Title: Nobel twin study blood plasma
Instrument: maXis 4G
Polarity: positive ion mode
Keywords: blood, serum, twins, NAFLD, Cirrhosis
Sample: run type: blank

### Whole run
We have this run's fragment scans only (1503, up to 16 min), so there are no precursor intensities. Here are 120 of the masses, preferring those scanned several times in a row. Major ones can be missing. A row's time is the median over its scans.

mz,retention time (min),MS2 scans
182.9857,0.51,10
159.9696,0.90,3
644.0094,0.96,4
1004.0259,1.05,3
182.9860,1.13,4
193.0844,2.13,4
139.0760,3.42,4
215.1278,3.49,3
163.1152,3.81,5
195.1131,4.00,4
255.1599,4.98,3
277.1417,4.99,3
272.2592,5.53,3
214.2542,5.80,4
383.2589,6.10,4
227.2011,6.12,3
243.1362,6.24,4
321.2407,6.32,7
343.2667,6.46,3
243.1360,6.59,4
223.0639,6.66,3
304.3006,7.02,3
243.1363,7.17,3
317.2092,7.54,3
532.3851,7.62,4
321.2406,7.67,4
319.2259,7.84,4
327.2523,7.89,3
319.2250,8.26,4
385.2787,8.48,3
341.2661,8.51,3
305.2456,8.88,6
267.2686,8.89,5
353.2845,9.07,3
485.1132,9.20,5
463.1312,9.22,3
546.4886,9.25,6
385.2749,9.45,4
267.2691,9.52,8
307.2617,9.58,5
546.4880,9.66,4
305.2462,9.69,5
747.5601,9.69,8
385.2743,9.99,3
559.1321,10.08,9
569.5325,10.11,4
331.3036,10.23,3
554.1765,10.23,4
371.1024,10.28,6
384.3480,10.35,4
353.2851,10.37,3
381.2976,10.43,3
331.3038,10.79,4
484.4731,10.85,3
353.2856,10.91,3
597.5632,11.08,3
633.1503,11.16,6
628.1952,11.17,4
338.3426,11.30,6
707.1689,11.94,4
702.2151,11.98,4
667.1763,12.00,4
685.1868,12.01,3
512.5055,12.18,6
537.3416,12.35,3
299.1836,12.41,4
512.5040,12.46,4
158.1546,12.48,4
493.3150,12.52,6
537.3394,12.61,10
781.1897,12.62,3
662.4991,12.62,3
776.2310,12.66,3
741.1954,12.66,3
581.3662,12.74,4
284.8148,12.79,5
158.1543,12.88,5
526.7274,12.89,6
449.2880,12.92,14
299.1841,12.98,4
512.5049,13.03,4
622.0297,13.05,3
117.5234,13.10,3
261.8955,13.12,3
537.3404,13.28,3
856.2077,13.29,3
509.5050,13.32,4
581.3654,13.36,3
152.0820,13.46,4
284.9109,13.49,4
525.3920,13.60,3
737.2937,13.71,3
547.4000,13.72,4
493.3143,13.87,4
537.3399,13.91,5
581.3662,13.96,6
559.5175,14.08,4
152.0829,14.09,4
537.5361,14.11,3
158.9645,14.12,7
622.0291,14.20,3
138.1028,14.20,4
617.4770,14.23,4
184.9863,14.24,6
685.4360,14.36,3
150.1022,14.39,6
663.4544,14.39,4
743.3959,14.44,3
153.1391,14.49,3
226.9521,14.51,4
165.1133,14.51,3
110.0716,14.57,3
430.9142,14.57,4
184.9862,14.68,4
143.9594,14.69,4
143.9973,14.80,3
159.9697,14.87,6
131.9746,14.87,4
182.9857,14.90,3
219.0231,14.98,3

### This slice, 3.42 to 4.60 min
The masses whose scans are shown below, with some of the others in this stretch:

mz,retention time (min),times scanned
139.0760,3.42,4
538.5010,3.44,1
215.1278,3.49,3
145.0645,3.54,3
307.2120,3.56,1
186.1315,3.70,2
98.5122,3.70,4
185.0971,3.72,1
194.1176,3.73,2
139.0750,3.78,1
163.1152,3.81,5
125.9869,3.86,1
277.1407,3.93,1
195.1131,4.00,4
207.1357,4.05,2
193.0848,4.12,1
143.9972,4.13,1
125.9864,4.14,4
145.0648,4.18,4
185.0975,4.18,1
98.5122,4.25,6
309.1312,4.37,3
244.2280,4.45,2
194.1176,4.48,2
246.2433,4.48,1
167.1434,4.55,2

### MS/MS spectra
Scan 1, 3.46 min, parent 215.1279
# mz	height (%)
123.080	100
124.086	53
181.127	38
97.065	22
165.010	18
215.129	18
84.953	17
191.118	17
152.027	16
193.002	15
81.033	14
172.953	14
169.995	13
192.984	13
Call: Tentative composition C11H19O4+. Much of the strong signal is not assigned to this ion.

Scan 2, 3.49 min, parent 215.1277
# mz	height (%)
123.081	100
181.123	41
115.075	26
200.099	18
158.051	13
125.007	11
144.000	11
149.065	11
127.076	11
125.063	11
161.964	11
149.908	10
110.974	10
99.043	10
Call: Tentative composition C11H19O4+.

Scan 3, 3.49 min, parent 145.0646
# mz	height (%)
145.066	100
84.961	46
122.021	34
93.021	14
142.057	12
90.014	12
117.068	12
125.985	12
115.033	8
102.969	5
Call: Tentative composition C10H9O+. Much of the strong signal is not assigned to this ion.

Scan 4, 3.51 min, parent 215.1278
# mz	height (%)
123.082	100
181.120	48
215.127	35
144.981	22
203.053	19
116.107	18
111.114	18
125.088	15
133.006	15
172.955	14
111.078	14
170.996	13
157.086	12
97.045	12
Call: Tentative composition C11H19O4+. A better scan would help confirm this. Much of the strong signal is not assigned to this ion.

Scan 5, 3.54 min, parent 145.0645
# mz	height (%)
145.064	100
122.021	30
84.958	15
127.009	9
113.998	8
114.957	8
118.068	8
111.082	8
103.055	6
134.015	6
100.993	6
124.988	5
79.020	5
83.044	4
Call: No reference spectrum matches. Formula: undetermined. Neutral losses: C2H2O to 103.055. Low-mass fragments fit 103.055 C8H7+.

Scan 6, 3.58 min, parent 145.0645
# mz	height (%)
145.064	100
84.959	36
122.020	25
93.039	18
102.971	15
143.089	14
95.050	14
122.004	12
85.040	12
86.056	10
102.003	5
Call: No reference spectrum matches. Formula: undetermined. Low-mass fragments fit 95.050 C6H7O+.

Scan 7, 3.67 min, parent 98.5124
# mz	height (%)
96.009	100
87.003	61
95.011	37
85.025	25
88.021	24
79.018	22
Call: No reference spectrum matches. Formula: undetermined.

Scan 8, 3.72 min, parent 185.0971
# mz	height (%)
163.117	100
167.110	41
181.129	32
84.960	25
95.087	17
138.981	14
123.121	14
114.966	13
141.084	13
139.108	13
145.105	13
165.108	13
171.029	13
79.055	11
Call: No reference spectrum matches. Formula: undetermined. Low-mass fragments fit 79.055 C6H7+.

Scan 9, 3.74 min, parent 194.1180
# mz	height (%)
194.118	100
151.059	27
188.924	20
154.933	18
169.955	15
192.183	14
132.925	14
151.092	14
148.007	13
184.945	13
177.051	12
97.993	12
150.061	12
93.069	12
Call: Tentative composition C11H16NO2+. Much of the strong signal is not assigned to this ion.

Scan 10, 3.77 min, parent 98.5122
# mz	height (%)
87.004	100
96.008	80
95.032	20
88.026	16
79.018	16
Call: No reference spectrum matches. Formula: undetermined.

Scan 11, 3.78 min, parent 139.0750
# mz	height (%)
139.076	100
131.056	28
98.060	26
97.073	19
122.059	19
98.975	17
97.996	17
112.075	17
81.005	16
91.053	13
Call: Tentative composition C8H11O2+. A better scan would help confirm this.

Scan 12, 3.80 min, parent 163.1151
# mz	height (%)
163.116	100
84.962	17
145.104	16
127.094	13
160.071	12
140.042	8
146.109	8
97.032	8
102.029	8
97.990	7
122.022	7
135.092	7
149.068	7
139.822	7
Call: Tentative composition C8H19OS+. A better scan would help confirm this.

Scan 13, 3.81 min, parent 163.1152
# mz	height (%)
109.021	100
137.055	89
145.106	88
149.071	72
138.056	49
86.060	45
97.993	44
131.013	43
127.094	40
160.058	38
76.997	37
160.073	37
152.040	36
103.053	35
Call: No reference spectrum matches. Formula: undetermined. Neutral losses: 2 H2O to 127.094.

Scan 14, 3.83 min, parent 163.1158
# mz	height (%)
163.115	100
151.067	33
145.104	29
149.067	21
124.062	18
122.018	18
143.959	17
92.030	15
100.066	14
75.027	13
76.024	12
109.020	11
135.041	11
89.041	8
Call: Tentative composition C8H19OS+. A better scan would help confirm this.

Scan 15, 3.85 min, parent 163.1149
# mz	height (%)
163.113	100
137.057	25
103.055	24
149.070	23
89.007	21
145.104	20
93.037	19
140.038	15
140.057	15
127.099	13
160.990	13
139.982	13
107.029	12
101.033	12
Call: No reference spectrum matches. Formula: undetermined. Neutral losses: H2O to 145.104.

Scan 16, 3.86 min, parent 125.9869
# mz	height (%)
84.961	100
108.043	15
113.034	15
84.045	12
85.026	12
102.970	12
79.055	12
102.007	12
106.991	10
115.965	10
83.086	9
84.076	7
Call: Reads as calcium adduct ion (CaC3H4NO2+). A better scan would help confirm this.

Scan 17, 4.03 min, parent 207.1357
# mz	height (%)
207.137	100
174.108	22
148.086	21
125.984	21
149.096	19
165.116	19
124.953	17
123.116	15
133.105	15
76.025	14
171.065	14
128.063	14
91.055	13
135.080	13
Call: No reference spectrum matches. Formula: undetermined. Low-mass fragments fit 148.086 C8H10N3+, 123.116 C9H15+.

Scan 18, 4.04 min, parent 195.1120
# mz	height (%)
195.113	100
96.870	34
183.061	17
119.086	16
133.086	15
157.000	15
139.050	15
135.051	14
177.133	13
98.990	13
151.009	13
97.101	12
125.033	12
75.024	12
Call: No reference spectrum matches. Formula: undetermined. Neutral losses: C4H8 to 139.050. Low-mass fragments fit 139.050 C6H7N2O2+, 133.086 C6H13O3+, 119.086 C9H11+, 97.101 C7H13+.

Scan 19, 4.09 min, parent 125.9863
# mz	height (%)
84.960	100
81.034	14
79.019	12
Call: Reads as calcium adduct ion (CaC3H4NO2+). A better scan would help confirm this.

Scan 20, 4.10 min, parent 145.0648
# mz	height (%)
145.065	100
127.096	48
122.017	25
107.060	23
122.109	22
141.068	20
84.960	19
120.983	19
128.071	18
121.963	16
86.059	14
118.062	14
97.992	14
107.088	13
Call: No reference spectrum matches. Formula: undetermined.

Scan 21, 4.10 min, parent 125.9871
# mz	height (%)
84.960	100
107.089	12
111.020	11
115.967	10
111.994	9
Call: Tentative composition C3H6Cl2N+.
Peak formulas, by exact mass: 84.960 CH3Cl2+

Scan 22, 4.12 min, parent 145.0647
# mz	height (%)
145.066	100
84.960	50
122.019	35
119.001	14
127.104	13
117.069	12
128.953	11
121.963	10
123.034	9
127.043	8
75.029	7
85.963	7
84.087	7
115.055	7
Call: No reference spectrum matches. Formula: undetermined. Neutral losses: CO to 117.069, CH2O to 115.055. Low-mass fragments fit 115.055 C9H7+.

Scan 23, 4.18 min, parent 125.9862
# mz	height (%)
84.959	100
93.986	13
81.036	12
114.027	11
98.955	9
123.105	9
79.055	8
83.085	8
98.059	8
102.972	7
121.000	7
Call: Reads as inorganic or metal-containing ion. A better scan would help confirm this.

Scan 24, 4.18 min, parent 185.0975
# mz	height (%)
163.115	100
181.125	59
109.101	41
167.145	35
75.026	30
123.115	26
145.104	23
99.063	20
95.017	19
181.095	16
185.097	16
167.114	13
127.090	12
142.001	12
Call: Tentative composition C8H18NaOS+. This ion alone may not settle the call. Much of the strong signal is not assigned to this ion.

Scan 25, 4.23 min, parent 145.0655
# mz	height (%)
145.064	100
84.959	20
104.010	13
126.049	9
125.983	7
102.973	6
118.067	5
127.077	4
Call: Tentative composition C10H9O+. A better scan would help confirm this.

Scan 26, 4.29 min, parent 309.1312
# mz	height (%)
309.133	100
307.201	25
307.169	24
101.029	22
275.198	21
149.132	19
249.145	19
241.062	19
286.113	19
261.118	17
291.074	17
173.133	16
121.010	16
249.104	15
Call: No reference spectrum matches. Formula: undetermined. Low-mass fragments fit 149.132 C11H17+.

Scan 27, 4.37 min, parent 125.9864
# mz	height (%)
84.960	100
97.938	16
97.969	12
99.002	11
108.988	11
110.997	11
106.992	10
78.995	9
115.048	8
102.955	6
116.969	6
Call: Reads as inorganic or metal-containing ion.

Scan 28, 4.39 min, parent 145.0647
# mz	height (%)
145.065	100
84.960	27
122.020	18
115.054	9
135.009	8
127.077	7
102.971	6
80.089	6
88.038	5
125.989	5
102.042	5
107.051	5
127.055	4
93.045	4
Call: Ion C10H9O+, likely [M+H]+ of C10H8O; structure open.

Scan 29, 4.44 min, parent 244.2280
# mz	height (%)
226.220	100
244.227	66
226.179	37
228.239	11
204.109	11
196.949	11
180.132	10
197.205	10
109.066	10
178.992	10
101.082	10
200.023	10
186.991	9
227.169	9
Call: Tentative composition C14H30NO2+. A better scan would help confirm this.

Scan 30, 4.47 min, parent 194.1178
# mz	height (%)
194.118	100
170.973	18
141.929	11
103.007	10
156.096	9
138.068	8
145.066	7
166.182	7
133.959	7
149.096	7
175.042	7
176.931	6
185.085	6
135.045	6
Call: Tentative composition C11H16NO2+. A better scan would help confirm this.

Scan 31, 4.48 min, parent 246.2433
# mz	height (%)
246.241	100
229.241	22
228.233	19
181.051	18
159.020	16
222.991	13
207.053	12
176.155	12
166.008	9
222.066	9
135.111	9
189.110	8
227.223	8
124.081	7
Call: Tentative composition C14H32NO2+. A better scan would help confirm this.

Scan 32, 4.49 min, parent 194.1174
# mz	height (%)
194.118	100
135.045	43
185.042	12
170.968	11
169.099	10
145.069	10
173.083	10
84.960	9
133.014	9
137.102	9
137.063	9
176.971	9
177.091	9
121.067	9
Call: Tentative composition C11H16NO2+.

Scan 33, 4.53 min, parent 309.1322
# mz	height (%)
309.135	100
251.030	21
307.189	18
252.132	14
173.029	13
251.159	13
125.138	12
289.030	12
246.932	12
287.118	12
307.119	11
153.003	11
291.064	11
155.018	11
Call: Tentative composition C16H21O6+. A better scan would help confirm this. Much of the strong signal is not assigned to this ion.

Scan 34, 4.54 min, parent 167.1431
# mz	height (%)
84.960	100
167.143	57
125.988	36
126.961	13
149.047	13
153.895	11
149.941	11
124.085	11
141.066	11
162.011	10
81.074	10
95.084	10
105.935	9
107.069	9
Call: Tentative composition C11H19O+. May be an in-source fragment. Much of the strong signal is not assigned to this ion.

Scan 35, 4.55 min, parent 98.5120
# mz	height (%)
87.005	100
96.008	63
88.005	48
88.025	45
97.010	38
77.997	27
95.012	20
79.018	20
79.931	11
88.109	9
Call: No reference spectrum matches. Formula: undetermined.

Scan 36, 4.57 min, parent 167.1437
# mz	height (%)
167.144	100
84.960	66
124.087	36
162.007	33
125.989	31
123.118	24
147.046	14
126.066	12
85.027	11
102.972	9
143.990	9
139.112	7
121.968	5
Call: Tentative composition C11H19O+. May be an in-source fragment.

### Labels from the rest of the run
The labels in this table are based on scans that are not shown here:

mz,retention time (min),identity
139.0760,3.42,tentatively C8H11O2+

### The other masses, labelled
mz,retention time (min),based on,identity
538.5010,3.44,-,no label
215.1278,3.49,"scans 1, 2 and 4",tentatively C11H19O4+ (the spectrum may be mixed)
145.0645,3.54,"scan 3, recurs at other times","tentatively C10H9O+ (the spectrum may be mixed) (perhaps background, or a peak's tail)"
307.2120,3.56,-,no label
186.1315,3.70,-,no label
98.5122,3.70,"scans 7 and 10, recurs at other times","no label (perhaps background, or a peak's tail)"
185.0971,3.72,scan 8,no label
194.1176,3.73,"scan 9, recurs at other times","tentatively C11H16NO2+ (the spectrum may be mixed) (perhaps background, or a peak's tail)"
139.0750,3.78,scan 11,tentatively C8H11O2+
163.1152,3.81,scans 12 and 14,tentatively C8H19OS+
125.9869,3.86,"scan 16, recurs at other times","probably a calcium adduct ion (perhaps background, or a peak's tail)"
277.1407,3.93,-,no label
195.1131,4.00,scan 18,no label
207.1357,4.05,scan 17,no label
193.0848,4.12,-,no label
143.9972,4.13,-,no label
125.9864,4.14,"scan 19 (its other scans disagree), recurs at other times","probably a calcium adduct ion (perhaps background, or a peak's tail)"
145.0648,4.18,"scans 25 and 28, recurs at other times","probably C10H8O [M+H]+ (perhaps background, or a peak's tail)"
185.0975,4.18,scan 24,tentatively C8H18NaOS+ (the spectrum may be mixed)
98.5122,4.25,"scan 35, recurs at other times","no label (perhaps background, or a peak's tail)"
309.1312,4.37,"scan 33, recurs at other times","tentatively C16H21O6+ (the spectrum may be mixed) (perhaps background, or a peak's tail)"
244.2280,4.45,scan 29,tentatively C14H30NO2+
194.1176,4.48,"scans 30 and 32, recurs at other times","tentatively C11H16NO2+ (perhaps background, or a peak's tail)"
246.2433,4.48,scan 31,tentatively C14H32NO2+
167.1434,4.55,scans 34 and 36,tentatively C11H19O+ (the spectrum may be mixed)